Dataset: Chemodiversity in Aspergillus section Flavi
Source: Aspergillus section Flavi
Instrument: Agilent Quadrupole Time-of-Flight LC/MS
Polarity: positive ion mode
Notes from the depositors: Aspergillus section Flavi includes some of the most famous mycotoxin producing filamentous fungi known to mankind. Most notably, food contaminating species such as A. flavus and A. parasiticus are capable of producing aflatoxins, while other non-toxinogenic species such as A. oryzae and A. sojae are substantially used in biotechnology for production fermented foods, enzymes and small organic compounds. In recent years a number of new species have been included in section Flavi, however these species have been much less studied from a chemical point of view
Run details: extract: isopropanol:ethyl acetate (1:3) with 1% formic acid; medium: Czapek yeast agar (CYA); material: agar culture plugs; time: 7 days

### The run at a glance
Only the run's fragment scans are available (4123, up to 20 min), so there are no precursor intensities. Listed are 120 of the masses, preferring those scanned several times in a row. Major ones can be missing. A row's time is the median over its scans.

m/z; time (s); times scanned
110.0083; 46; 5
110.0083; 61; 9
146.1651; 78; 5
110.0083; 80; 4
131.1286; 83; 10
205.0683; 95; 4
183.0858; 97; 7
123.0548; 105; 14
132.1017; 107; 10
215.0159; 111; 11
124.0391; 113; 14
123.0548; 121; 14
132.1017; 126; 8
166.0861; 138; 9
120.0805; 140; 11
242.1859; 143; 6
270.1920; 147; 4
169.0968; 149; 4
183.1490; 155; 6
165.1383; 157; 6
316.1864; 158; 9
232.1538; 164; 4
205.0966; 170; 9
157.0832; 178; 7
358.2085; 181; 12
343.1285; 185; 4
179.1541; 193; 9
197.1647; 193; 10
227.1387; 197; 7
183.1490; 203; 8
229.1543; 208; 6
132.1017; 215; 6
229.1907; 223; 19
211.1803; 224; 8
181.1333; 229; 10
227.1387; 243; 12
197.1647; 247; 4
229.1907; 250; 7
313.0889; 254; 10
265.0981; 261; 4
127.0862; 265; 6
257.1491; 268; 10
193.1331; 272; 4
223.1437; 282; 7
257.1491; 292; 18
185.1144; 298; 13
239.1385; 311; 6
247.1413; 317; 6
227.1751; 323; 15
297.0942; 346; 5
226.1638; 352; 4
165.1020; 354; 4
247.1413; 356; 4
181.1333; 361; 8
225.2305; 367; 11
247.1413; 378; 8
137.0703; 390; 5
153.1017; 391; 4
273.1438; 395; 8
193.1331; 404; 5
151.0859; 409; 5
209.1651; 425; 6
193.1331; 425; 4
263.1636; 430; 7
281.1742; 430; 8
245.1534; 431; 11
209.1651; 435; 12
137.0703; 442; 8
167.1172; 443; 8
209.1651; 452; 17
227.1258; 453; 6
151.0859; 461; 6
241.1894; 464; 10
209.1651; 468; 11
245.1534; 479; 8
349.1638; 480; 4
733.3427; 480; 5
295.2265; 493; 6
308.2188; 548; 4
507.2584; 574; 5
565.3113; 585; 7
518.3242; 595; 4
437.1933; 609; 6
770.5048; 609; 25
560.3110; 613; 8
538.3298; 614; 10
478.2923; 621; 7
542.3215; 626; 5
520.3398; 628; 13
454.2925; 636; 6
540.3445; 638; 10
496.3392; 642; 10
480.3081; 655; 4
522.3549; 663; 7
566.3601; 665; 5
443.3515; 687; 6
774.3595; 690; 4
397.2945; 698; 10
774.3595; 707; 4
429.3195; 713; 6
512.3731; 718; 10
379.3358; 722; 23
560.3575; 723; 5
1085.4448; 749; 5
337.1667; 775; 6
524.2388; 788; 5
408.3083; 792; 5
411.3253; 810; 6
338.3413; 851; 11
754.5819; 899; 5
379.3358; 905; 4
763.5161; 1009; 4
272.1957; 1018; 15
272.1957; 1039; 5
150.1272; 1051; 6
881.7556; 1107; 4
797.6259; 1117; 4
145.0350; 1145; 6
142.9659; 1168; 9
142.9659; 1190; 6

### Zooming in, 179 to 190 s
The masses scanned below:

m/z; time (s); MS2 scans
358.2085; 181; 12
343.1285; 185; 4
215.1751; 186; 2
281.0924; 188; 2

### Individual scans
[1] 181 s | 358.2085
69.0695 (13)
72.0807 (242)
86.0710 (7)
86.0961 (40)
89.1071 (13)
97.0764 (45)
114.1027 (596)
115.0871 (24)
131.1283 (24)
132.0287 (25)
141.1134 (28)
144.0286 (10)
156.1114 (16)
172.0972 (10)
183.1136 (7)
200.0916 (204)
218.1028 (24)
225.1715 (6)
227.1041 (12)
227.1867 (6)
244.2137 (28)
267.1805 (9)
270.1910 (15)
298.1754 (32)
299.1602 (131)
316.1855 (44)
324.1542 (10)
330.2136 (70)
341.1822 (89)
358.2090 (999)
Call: Putatively 3-[[(2S)-1-(4-carbamimidamidobutylamino)-4-methyl-1-oxopentan-2-yl]carbamoyl]oxirane-2-carboxylic acid (C15H27N5O5, [M+H]+): CC(C)CC(NC(=O)C1OC1C(=O)O)C(=O)NCCCCN=C(N)N No standard was run, so an isomer is possible.
Annotated peaks: 358.2090: precursor | 341.1822: C15H25N4O5+ loss of NH3 | 330.2136: C14H28N5O4+ loss of CO | 316.1855: C14H26N3O5+ loss of CH2N2 | 299.1602: C14H23N2O5+ loss of CH5N3 | 200.0916: C9H14NO4+ | 172.0972: C8H14NO3+ | 144.0286: C5H6NO4+ | 132.0287: C4H6NO4+ | 115.0871: C5H11N2O+ | 114.1027: C5H12N3+ | 97.0764: C5H9N2+ | 86.0961: C5H12N+ | 72.0807: C4H10N+ | 69.0695: C5H9+

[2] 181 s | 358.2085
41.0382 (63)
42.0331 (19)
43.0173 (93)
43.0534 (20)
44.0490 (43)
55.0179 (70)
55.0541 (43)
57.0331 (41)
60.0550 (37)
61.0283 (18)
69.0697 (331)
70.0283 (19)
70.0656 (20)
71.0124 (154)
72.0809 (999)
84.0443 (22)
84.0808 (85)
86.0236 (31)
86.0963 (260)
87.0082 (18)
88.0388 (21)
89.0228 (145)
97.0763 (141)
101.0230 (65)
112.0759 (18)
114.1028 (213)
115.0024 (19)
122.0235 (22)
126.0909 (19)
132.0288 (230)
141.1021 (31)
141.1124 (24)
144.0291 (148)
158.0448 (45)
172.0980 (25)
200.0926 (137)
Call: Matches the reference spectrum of 3-[[(2S)-1-(4-carbamimidamidobutylamino)-4-methyl-1-oxopentan-2-yl]carbamoyl]oxirane-2-carboxylic acid. Formula C15H27N5O5, ion [M+H]+, structure CC(C)CC(NC(=O)C1OC1C(=O)O)C(=O)NCCCCN=C(N)N. Stereochemistry is not determined. Belongs to Organoheterocyclic compounds > Epoxides.
Annotated peaks: 144.0291: C5H6NO4+ | 141.1021: C7H13N2O+ | 132.0288: C4H6NO4+ | 126.0909: C7H12NO+ | 122.0235: C6H4NO2+ | 115.0024: C4H3O4+ | 114.1028: C5H12N3+ | 112.0759: C6H10NO+ | 101.0230: C4H5O3+ | 97.0763: C5H9N2+ | 89.0228: C3H5O3+ | 88.0388: C3H6NO2+ | 87.0082: C3H3O3+ | 86.0963: C5H12N+ | 86.0236: C3H4NO2+ | 84.0808: C5H10N+ | 84.0443: C4H6NO+ | 72.0809: C4H10N+ | 71.0124: C3H3O2+ | 70.0656: C4H8N+ | 70.0283: C3H4NO+ | 69.0697: C5H9+ | 61.0283: C2H5O2+ | 57.0331: C3H5O+ | 55.0541: C4H7+ | 55.0179: C3H3O+ | 44.0490: C2H6N+ | 43.0173: C2H3O+ | 42.0331: C2H4N+ | 41.0382: C3H5+

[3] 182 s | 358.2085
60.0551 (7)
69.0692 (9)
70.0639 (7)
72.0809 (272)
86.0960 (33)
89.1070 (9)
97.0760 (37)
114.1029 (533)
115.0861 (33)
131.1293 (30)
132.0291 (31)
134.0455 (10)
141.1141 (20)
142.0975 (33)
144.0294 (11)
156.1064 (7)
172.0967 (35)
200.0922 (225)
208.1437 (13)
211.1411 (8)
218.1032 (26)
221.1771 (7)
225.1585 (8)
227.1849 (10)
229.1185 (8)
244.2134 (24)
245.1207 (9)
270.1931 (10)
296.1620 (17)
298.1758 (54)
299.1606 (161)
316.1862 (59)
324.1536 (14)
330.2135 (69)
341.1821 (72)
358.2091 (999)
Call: Putatively 3-[[(2S)-1-(4-carbamimidamidobutylamino)-4-methyl-1-oxopentan-2-yl]carbamoyl]oxirane-2-carboxylic acid (C15H27N5O5, [M+H]+): N(CCCCN=C(N)N)C(=O)C(CC(C)C)NC(=O)C1OC1C(=O)O Isomers are not excluded.
Annotated peaks: 358.2091: precursor | 341.1821: C15H25N4O5+ loss of NH3 | 330.2135: C14H28N5O4+ loss of CO | 316.1862: C14H26N3O5+ loss of CH2N2 | 299.1606: C14H23N2O5+ loss of CH5N3 | 244.2134: C11H26N5O+ | 200.0922: C9H14NO4+ | 172.0967: C8H14NO3+ | 132.0291: C4H6NO4+ | 115.0861: C5H11N2O+ | 114.1029: C5H12N3+ | 97.0760: C5H9N2+ | 86.0960: C5H12N+ | 72.0809: C4H10N+ | 69.0692: C5H9+

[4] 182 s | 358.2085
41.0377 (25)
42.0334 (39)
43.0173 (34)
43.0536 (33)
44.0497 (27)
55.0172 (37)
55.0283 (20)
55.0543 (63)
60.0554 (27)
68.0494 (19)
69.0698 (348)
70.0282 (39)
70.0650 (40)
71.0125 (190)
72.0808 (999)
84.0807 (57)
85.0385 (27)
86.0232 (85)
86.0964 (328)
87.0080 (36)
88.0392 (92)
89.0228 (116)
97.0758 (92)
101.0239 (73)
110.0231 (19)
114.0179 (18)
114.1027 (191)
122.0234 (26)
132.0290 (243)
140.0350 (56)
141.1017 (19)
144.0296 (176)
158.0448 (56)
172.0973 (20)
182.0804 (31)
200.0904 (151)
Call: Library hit: 3-[[(2S)-1-(4-carbamimidamidobutylamino)-4-methyl-1-oxopentan-2-yl]carbamoyl]oxirane-2-carboxylic acid; C15H27N5O5; [M+H]+; CC(C)CC(NC(=O)C1OC1C(=O)O)C(=O)NCCCCN=C(N)N. Isomers are not excluded. Class: Epoxides.
Annotated peaks: 200.0904: C9H14NO4+ | 182.0804: C9H12NO3+ | 172.0973: C8H14NO3+ | 141.1017: C7H13N2O+ | 132.0290: C4H6NO4+ | 122.0234: C6H4NO2+ | 114.1027: C5H12N3+ | 114.0179: C4H4NO3+ | 101.0239: C4H5O3+ | 97.0758: C5H9N2+ | 89.0228: C3H5O3+ | 88.0392: C3H6NO2+ | 87.0080: C3H3O3+ | 86.0964: C5H12N+ | 86.0232: C3H4NO2+ | 84.0807: C5H10N+ | 72.0808: C4H10N+ | 71.0125: C3H3O2+ | 70.0650: C4H8N+ | 70.0282: C3H4NO+ | 69.0698: C5H9+ | 68.0494: C4H6N+ | 55.0543: C4H7+ | 55.0283: C2H3N2+ | 55.0172: C3H3O+ | 44.0497: C2H6N+ | 43.0173: C2H3O+ | 42.0334: C2H4N+ | 41.0377: C3H5+

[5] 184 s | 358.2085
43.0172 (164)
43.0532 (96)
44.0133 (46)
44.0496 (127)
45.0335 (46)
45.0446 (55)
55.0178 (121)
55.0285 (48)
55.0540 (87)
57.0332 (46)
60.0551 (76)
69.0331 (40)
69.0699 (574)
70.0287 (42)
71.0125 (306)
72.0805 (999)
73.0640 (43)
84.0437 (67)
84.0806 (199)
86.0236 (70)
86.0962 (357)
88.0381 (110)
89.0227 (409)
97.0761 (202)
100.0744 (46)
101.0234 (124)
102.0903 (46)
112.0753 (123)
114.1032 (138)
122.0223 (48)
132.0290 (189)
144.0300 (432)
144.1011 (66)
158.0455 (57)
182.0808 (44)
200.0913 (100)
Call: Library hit: 3-[[(2S)-1-(4-carbamimidamidobutylamino)-4-methyl-1-oxopentan-2-yl]carbamoyl]oxirane-2-carboxylic acid; C15H27N5O5; [M+H]+; CC(C)CC(NC(=O)C1OC1C(=O)O)C(=O)NCCCCN=C(N)N. A positional isomer or stereoisomer could give the same spectrum. (Organoheterocyclic compounds / Epoxides).
Annotated peaks: 200.0913: C9H14NO4+ | 182.0808: C9H12NO3+ | 158.0455: C7H4N5+ | 132.0290: C4H6NO4+ | 114.1032: C5H12N3+ | 112.0753: C6H10NO+ | 101.0234: C4H5O3+ | 97.0761: C5H9N2+ | 89.0227: C3H5O3+ | 86.0962: C5H12N+ | 86.0236: C3H4NO2+ | 84.0806: C5H10N+ | 84.0437: C4H6NO+ | 73.0640: C4H9O+ | 72.0805: C4H10N+ | 71.0125: C3H3O2+ | 70.0287: C3H4NO+ | 69.0699: C5H9+ | 57.0332: C3H5O+ | 55.0540: C4H7+ | 55.0285: C2H3N2+ | 55.0178: C3H3O+ | 44.0496: C2H6N+ | 43.0172: C2H3O+

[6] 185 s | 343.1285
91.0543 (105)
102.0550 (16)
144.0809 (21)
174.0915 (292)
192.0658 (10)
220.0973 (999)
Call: C18H19N2O5+; most likely C18H18N2O5 as [M+H]+. No structure assigned.
Annotated peaks: 220.0973: C12H14NO3+ | 174.0915: C11H12NO+ | 91.0543: C7H7+
Chance of each structure for C18H18N2O5 [M+H]+: COC(=O)C1=C(C)NC2=C(C(=O)CCC2)C1c1ccc([N+](=O)[O-])cc1 (0.14) | COC(=O)C1=C(C)NC2=C(C(=O)CCC2)C1c1cccc([N+](=O)[O-])c1 (0.06) | other (0.80)

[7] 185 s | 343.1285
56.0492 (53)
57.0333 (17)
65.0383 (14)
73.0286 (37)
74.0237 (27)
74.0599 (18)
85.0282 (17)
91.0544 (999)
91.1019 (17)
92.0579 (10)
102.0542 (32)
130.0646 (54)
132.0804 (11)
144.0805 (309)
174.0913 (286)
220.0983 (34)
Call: C18H19N2O5+; most likely C18H18N2O5 as [M+H]+. No structure assigned. A better scan would help confirm this.
Annotated peaks: 174.0913: C11H12NO+ | 144.0805: C10H10N+ | 130.0646: C9H8N+ | 91.0544: C7H7+ | 56.0492: C3H6N+
Chance of each structure for C18H18N2O5 [M+H]+: COC(=O)C1=C(C)NC2=C(C(=O)CCC2)C1c1ccc([N+](=O)[O-])cc1 (0.11) | COC(=O)C1=C(C)NC2=C(C(=O)CCC2)C1c1cccc([N+](=O)[O-])c1 (0.05) | other (0.84)

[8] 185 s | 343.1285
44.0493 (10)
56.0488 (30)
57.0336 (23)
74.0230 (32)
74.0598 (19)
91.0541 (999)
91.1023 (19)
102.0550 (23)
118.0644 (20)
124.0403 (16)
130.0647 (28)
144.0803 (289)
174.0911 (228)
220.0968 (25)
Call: C18H19N2O5+; most likely C18H18N2O5 as [M+H]+. No structure assigned. A better scan would help confirm this.
Annotated peaks: 174.0911: C11H12NO+ | 144.0803: C10H10N+ | 91.0541: C7H7+
Chance of each structure for C18H18N2O5 [M+H]+: COC(=O)C1=C(C)NC2=C(C(=O)CCC2)C1c1ccc([N+](=O)[O-])cc1 (0.11) | COC(=O)C1=C(C)NC2=C(C(=O)CCC2)C1c1cccc([N+](=O)[O-])c1 (0.05) | other (0.84)

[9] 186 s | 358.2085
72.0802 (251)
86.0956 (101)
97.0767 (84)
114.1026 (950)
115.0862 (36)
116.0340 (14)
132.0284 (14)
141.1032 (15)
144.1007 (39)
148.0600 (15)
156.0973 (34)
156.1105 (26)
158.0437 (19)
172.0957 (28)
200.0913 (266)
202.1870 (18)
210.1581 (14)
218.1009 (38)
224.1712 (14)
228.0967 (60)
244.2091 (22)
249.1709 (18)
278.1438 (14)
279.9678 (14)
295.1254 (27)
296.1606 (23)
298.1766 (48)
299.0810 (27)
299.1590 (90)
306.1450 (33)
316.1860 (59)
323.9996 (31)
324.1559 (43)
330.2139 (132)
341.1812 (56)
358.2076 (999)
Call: Tentative: 3-[[(2S)-1-(4-carbamimidamidobutylamino)-4-methyl-1-oxopentan-2-yl]carbamoyl]oxirane-2-carboxylic acid (C15H27N5O5, [M+H]+), CC(C)CC(NC(=O)C1OC1C(=O)O)C(=O)NCCCCN=C(N)N, or a close isomer.
Annotated peaks: 358.2076: precursor | 341.1812: C15H25N4O5+ loss of NH3 | 330.2139: C14H28N5O4+ loss of CO | 316.1860: C14H26N3O5+ loss of CH2N2 | 299.1590: C14H23N2O5+ loss of CH5N3 | 298.1766: C14H24N3O4+ loss of CH4N2O | 218.1009: C9H16NO5+ | 200.0913: C9H14NO4+ | 115.0862: C5H11N2O+ | 114.1026: C5H12N3+ | 97.0767: C5H9N2+ | 86.0956: C5H12N+ | 72.0802: C4H10N+

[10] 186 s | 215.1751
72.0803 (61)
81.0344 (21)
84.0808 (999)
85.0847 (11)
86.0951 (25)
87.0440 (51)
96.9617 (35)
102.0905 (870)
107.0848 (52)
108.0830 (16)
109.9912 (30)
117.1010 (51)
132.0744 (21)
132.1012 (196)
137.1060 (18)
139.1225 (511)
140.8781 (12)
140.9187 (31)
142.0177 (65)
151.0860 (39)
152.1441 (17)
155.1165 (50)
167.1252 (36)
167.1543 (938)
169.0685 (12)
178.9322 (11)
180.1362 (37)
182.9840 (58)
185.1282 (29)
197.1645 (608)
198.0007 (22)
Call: C11H23N2O2+; most likely C11H22N2O2 as [M+H]+. No structure assigned.
Annotated peaks: 197.1645: C11H21N2O+ loss of H2O | 167.1543: C10H19N2+ loss of CH4O2 | 139.1225: C8H15N2+ loss of C3H8O2 | 132.1012: C6H14NO2+ loss of C5H9N | 117.1010: C5H13N2O+ loss of C6H10O | 107.0848: C8H11+ | 102.0905: C5H12NO+ | 87.0440: C4H7O2+ | 84.0808: C5H10N+ | 72.0803: C4H10N+

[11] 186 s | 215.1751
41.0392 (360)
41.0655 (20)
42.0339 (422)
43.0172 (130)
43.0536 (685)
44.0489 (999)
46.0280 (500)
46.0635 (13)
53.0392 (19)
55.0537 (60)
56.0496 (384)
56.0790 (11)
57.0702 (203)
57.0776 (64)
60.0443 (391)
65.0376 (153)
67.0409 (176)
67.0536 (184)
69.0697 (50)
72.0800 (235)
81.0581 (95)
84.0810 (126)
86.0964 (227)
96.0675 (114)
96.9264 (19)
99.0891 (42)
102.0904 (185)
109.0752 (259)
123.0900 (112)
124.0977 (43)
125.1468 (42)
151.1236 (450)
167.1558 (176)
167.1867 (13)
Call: Tentative composition C11H23N2O2+.
Annotated peaks: 109.0752: C6H9N2+ | 102.0904: C5H12NO+ | 86.0964: C5H12N+ | 84.0810: C5H10N+ | 72.0800: C4H10N+ | 69.0697: C5H9+ | 67.0536: C5H7+ | 65.0376: C5H5+ | 60.0443: C2H6NO+ | 57.0702: C4H9+ | 56.0496: C3H6N+ | 55.0537: C4H7+ | 46.0280: CH4NO+ | 44.0489: C2H6N+ | 43.0536: C3H7+ | 43.0172: C2H3O+ | 42.0339: C2H4N+ | 41.0392: C3H5+

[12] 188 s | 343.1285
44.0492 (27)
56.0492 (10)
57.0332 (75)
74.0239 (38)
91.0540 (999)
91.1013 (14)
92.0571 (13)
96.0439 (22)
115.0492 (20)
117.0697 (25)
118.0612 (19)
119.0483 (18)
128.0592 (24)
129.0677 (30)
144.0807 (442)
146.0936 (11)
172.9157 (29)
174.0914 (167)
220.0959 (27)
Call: C18H19N2O5+; most likely C18H18N2O5 as [M+H]+. No structure assigned. A better scan would help confirm this.
Annotated peaks: 174.0914: C11H12NO+ | 144.0807: C10H10N+ | 91.0540: C7H7+ | 57.0332: C3H5O+
Chance of each structure for C18H18N2O5 [M+H]+: COC(=O)C1=C(C)NC2=C(C(=O)CCC2)C1c1ccc([N+](=O)[O-])cc1 (0.11) | COC(=O)C1=C(C)NC2=C(C(=O)CCC2)C1c1cccc([N+](=O)[O-])c1 (0.05) | other (0.84)

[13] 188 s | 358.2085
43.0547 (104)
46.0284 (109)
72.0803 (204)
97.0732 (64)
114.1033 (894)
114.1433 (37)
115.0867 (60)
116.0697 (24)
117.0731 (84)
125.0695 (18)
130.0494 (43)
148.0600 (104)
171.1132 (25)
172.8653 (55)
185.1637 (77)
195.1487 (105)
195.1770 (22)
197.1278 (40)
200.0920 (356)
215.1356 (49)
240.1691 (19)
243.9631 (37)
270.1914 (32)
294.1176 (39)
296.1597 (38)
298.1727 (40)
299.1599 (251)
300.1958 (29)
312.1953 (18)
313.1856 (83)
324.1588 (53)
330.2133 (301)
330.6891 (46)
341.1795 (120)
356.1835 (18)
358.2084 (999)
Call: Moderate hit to 3-[[(2S)-1-(4-carbamimidamidobutylamino)-4-methyl-1-oxopentan-2-yl]carbamoyl]oxirane-2-carboxylic acid, CC(C)CC(NC(=O)C1OC1C(=O)O)C(=O)NCCCCN=C(N)N; C15H27N5O5 as [M+H]+. The formula is firmer than the structure.
Annotated peaks: 358.2084: precursor | 341.1795: C15H25N4O5+ loss of NH3 | 330.2133: C14H28N5O4+ loss of CO | 299.1599: C14H23N2O5+ loss of CH5N3 | 200.0920: C9H14NO4+ | 115.0867: C5H11N2O+ | 72.0803: C4H10N+

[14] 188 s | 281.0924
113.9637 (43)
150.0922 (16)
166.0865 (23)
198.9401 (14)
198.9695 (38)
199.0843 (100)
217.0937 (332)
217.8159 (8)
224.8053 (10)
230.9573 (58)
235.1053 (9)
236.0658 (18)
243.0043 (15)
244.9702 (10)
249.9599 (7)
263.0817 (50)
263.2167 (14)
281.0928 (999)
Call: Precursor loses H2O to 263.0817. Formula: undetermined. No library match.

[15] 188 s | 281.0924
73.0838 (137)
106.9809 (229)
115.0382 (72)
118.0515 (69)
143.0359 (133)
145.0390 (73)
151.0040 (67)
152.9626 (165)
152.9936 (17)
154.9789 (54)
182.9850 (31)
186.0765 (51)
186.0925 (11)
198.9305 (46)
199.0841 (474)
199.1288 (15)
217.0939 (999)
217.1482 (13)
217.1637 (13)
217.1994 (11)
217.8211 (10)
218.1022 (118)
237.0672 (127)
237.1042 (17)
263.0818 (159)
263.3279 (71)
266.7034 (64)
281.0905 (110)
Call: Tentative composition C11H18N2NaO3S+.
Annotated peaks: 281.0905: precursor | 263.0818: C11H16N2NaO2S+ loss of H2O | 237.0672: C9H14N2NaO2S+ loss of C2H4O | 218.1022: C10H15N2NaO2+• | 217.0939: C10H14N2NaO2+ loss of CH4OS | 145.0390: C8H5N2O+ | 143.0359: C9H5NO+• | 115.0382: C5H7O3+

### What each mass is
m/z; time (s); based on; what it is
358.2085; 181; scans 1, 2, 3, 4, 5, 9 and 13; putatively 3-[[(2S)-1-(4-carbamimidamidobutylamino)-4-methyl-1-oxopentan-2-yl]carbamoyl]oxirane-2-carboxylic acid or an isomer, C15H27N5O5 [M+H]+, usually a lab contaminant
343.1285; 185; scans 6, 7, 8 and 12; probably C18H18N2O5 [M+H]+
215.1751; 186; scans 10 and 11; probably C11H22N2O2 [M+H]+
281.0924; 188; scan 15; tentatively C11H18N2NaO3S+